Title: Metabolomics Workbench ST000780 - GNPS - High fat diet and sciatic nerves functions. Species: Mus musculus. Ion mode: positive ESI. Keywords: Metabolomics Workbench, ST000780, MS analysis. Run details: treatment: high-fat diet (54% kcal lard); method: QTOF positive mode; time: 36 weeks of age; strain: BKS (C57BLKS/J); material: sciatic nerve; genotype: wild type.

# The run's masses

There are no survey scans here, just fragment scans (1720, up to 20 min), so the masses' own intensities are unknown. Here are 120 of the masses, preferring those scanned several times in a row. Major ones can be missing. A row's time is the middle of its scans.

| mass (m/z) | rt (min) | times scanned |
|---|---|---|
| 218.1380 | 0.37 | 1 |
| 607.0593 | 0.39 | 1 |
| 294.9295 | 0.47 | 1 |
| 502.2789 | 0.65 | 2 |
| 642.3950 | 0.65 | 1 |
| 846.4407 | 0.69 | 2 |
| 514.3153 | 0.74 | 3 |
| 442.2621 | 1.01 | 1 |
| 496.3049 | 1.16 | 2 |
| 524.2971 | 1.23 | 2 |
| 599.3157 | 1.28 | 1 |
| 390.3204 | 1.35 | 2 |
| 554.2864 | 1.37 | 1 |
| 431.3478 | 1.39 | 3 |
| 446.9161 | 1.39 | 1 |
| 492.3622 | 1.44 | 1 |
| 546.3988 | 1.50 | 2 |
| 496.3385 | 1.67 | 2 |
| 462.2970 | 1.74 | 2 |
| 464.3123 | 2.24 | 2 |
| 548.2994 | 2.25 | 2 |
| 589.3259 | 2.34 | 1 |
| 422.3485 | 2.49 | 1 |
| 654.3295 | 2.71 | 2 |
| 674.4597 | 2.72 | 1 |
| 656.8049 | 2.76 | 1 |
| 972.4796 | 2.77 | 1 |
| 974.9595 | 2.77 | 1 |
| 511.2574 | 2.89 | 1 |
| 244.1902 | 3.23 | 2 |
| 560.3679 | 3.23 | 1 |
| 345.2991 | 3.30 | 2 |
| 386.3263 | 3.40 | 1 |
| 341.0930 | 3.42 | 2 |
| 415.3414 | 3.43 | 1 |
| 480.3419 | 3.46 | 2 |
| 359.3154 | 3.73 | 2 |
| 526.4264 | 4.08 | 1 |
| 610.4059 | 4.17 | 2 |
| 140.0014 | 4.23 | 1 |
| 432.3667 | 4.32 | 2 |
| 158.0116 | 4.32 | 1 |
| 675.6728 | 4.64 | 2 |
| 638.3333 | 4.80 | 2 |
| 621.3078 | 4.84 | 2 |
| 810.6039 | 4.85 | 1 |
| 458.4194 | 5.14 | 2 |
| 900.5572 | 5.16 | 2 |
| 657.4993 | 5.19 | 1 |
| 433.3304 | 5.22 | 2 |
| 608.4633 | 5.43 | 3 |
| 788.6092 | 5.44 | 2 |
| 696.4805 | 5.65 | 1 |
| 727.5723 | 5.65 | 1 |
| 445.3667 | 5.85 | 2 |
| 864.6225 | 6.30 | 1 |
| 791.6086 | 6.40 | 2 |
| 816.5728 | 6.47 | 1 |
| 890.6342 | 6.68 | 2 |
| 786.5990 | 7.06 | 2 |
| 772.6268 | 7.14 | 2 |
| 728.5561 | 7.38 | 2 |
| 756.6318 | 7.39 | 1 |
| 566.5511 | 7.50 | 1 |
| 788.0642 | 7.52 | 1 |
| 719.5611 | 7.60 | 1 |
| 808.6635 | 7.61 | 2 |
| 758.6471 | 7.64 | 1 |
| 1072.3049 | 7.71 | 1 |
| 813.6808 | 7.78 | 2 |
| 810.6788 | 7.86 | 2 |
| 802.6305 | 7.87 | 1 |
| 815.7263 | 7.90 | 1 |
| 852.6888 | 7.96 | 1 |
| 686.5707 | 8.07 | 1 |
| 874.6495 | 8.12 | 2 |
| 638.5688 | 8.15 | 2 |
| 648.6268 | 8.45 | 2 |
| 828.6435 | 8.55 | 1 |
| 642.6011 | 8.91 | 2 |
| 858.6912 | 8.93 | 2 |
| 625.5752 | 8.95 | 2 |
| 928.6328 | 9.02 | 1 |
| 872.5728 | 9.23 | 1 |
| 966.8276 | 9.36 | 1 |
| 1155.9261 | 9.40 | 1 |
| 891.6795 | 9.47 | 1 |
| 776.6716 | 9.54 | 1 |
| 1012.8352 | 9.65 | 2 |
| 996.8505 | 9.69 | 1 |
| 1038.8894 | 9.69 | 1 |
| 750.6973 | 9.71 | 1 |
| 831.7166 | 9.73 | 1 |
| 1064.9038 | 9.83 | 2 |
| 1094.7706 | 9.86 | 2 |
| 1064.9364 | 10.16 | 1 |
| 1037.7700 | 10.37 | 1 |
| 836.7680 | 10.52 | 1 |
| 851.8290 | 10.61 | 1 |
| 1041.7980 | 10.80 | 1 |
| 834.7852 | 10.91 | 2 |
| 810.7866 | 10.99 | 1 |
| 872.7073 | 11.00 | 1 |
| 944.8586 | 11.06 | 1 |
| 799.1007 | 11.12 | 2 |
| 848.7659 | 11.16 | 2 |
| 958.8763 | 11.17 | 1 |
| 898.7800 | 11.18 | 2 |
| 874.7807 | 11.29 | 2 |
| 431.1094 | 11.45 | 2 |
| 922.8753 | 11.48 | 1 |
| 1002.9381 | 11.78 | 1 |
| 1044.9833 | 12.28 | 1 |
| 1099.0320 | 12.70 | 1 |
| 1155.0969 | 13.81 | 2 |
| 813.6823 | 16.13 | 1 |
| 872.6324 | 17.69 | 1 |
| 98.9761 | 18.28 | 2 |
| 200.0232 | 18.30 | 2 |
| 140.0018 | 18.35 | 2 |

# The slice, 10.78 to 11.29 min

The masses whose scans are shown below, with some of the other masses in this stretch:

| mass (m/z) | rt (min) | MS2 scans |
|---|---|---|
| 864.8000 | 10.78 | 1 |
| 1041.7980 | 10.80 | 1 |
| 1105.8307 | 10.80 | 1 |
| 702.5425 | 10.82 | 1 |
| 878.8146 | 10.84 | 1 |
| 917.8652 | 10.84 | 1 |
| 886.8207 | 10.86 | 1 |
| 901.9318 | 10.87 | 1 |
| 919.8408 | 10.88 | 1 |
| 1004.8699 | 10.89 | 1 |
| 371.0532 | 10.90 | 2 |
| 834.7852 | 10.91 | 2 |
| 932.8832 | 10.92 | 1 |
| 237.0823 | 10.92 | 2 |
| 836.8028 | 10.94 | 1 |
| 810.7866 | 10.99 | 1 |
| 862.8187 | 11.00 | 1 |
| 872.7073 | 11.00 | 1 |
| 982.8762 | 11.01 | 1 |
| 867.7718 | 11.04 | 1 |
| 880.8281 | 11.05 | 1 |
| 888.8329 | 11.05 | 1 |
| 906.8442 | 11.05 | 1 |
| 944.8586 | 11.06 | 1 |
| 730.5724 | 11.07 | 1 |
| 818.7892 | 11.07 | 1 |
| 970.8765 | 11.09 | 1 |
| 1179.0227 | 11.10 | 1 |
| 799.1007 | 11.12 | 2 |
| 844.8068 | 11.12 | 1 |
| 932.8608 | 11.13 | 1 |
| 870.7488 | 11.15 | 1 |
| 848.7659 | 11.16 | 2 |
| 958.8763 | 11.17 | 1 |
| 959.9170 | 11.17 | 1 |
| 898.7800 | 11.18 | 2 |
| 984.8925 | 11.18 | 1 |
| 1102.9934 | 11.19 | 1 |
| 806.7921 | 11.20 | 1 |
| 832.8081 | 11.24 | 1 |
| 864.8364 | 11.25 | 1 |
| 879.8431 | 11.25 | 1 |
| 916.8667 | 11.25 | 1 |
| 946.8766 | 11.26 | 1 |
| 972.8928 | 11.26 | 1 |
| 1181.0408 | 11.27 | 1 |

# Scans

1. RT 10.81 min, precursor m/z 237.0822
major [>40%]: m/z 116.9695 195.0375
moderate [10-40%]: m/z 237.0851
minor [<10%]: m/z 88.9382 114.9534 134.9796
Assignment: Likely inorganic or metal-containing ion. (p = 0.93)

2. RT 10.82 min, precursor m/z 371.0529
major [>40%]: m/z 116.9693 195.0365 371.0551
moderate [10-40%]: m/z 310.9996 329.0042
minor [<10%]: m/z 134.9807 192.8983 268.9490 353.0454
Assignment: Likely metal adduct ion. (p = 0.78)

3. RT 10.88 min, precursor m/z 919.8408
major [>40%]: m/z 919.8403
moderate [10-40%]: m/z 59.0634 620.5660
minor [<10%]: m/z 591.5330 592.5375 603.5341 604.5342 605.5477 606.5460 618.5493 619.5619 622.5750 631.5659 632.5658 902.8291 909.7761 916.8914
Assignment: Best ion formula, uncertain: C57H111N2O6+. Another ion of the same compound would help confirm this. (p = 0.77).
Fragment ions:
  604.5342 C38H70NO4+
  605.5477 C34H73N2O6+
  606.5460 C38H72NO4+
  618.5493 C39H72NO4+
  619.5619 C35H75N2O6+
  620.5660 C39H74NO4+
  622.5750 C39H76NO4+
  632.5658 C40H74NO4+
  919.8403 C57H111N2O6+ precursor

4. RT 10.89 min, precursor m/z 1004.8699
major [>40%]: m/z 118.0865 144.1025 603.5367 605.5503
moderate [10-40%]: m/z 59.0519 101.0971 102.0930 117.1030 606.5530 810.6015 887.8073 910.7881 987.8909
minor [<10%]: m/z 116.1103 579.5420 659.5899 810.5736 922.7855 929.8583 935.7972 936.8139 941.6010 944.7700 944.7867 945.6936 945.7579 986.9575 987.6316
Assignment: Small ions: 144.1025 C7H14NO2+, 118.0865 C5H12NO2+, 117.1030 C5H13N2O+, 101.0971 C6H13O+.

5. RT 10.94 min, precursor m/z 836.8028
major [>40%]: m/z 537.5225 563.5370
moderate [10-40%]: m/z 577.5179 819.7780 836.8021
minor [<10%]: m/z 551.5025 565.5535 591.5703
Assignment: Composition C53H106NO5+; not identified further.

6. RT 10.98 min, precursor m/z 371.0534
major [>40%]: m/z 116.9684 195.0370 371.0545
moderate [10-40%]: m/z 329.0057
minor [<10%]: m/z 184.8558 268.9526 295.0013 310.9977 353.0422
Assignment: Likely metal adduct ion. (p = 0.78)

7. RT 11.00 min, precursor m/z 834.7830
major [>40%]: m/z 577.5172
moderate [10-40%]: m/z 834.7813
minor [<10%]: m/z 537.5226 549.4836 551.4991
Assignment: Best ion formula, uncertain: C53H104NO5+.
Fragment ions:
  537.5226 C35H69O3+
  577.5172 C37H69O4+

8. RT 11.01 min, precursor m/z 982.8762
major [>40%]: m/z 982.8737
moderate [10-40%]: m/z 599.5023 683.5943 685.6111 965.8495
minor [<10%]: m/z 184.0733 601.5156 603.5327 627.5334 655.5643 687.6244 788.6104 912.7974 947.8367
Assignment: Level 3: TG 60:5 | C63H112O6 | [M+NH4]+.
Fragment ions:
  599.5023 C39H67O4+
  603.5327 C39H71O4+
  627.5334 C41H71O4+
  655.5643 C43H75O4+
  685.6111 C45H81O4+
  965.8495 C63H113O6+ (NH3 lost)
  982.8737 C63H116NO6+ precursor

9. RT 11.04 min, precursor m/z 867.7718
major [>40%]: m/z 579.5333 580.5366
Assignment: Composition C55H104NaO5+; not identified further. Another ion of the same compound would help confirm this.

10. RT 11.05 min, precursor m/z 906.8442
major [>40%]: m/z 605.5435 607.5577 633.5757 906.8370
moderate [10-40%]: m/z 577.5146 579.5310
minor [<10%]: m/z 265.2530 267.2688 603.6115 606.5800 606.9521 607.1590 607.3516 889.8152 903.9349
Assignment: Formula only (level 4): ion C57H112NO6+; adduct uncertain.
Fragment ions:
  265.2530 C18H33O+
  267.2688 C18H35O+
  603.6115 C41H79O2+
  606.5800 C39H76NO3+

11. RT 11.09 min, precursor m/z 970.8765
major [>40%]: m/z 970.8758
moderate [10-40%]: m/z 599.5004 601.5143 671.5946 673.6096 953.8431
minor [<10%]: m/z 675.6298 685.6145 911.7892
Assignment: Composition C62H116NO6+; not identified further. This scan alone may not settle the call.

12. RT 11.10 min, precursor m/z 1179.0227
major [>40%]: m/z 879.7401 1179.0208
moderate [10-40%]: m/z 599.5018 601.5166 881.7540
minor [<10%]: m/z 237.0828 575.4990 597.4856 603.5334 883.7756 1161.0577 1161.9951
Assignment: Best ion formula, uncertain: C75H136NO8+.

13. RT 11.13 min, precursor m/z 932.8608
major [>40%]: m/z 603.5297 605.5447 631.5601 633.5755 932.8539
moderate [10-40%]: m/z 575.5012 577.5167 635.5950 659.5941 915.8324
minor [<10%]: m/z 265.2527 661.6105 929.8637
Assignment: Level 3: TG 56:2 | C59H110O6 | [M+NH4]+. Only the total of carbons and double bonds is known.
Fragment ions:
  265.2527 C18H33O+
  575.5012 C37H67O4+
  635.5950 C41H79O4+
  661.6105 C43H81O4+

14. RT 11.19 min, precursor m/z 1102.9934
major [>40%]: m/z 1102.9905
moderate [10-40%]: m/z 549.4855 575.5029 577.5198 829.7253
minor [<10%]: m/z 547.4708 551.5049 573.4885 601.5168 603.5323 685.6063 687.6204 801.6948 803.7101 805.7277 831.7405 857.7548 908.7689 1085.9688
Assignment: Best ion formula, uncertain: C69H132NO8+.

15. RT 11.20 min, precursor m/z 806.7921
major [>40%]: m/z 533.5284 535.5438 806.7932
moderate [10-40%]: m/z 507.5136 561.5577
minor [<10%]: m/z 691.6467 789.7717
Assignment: Best ion formula, uncertain: C52H104NO4+. (p = 0.62).
Fragment ions:
  507.5136 C34H67O2+
  533.5284 C36H69O2+
  535.5438 C36H71O2+
  789.7717 C52H101O4+ (NH3 lost)
  806.7932 C52H104NO4+ precursor

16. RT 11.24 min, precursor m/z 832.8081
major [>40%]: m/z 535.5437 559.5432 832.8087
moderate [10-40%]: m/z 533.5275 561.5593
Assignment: Best ion formula, uncertain: C54H106NO4+. Another ion of the same compound would help confirm this. (p = 0.50).
Fragment ions:
  533.5275 C36H69O2+
  535.5437 C36H71O2+
  559.5432 C38H71O2+
  561.5593 C38H73O2+
  832.8087 C54H106NO4+ precursor

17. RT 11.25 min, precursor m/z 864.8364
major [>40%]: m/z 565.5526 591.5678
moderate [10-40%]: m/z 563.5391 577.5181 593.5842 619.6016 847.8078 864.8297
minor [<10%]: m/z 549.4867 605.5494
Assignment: Best ion formula, uncertain: C55H110NO5+. This scan alone may not settle the call.

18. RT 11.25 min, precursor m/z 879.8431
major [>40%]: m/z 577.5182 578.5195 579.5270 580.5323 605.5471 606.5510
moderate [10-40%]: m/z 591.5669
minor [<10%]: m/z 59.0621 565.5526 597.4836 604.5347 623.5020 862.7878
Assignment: Best ion formula, uncertain: C55H111N2O5+. Another ion of the same compound would help confirm this.

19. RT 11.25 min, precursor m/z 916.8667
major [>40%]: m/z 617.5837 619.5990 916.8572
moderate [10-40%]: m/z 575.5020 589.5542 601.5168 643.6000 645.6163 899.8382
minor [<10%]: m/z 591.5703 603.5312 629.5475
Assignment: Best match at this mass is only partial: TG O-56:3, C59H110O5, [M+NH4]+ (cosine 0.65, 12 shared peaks).

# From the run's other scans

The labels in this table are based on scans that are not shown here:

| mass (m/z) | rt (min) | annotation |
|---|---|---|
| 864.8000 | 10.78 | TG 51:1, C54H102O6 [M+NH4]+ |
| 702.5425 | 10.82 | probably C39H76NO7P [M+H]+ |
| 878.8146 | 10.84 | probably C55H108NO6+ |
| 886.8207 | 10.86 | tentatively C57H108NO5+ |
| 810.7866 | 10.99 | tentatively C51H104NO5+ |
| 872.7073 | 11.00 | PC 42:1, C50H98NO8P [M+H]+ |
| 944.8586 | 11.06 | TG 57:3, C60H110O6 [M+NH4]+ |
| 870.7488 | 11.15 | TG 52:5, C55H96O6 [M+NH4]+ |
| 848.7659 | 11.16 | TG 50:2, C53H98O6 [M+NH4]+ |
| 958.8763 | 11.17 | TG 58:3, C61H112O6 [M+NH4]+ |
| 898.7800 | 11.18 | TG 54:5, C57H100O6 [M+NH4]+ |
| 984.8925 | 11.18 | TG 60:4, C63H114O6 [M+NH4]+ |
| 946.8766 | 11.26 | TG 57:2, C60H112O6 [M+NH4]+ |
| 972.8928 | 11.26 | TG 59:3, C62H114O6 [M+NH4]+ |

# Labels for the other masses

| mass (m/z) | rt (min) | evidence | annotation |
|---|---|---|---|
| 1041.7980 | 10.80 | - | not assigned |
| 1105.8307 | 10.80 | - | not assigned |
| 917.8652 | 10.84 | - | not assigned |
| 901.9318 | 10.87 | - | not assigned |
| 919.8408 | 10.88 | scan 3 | tentatively C57H111N2O6+ |
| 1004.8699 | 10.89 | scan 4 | not assigned |
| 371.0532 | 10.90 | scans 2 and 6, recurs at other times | probably a metal adduct ion (perhaps background, or a peak's tail) |
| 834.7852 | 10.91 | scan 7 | tentatively C53H104NO5+ |
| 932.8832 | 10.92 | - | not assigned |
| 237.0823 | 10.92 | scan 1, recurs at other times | probably an inorganic or metal-containing ion (perhaps background, or a peak's tail) |
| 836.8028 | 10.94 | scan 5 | probably C53H106NO5+ |
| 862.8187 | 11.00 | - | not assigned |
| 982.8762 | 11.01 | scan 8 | TG 60:5, C63H112O6 [M+NH4]+ |
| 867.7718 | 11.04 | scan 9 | probably C55H104NaO5+ |
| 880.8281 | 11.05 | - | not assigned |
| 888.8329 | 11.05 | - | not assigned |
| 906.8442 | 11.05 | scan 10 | C57H112NO6+ |
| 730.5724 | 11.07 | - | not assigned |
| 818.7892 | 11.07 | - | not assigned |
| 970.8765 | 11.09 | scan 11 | probably C62H116NO6+ |
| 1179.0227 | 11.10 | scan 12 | tentatively C75H136NO8+ |
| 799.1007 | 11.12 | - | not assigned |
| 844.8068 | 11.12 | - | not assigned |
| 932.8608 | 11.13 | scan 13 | TG 56:2, C59H110O6 [M+NH4]+ |
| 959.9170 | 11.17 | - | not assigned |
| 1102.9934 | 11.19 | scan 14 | tentatively C69H132NO8+ |
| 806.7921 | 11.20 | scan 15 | tentatively C52H104NO4+ |
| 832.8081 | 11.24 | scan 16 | tentatively C54H106NO4+ |
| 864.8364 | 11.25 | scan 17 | tentatively C55H110NO5+ |
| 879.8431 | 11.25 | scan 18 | tentatively C55H111N2O5+ |
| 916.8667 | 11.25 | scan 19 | not assigned |
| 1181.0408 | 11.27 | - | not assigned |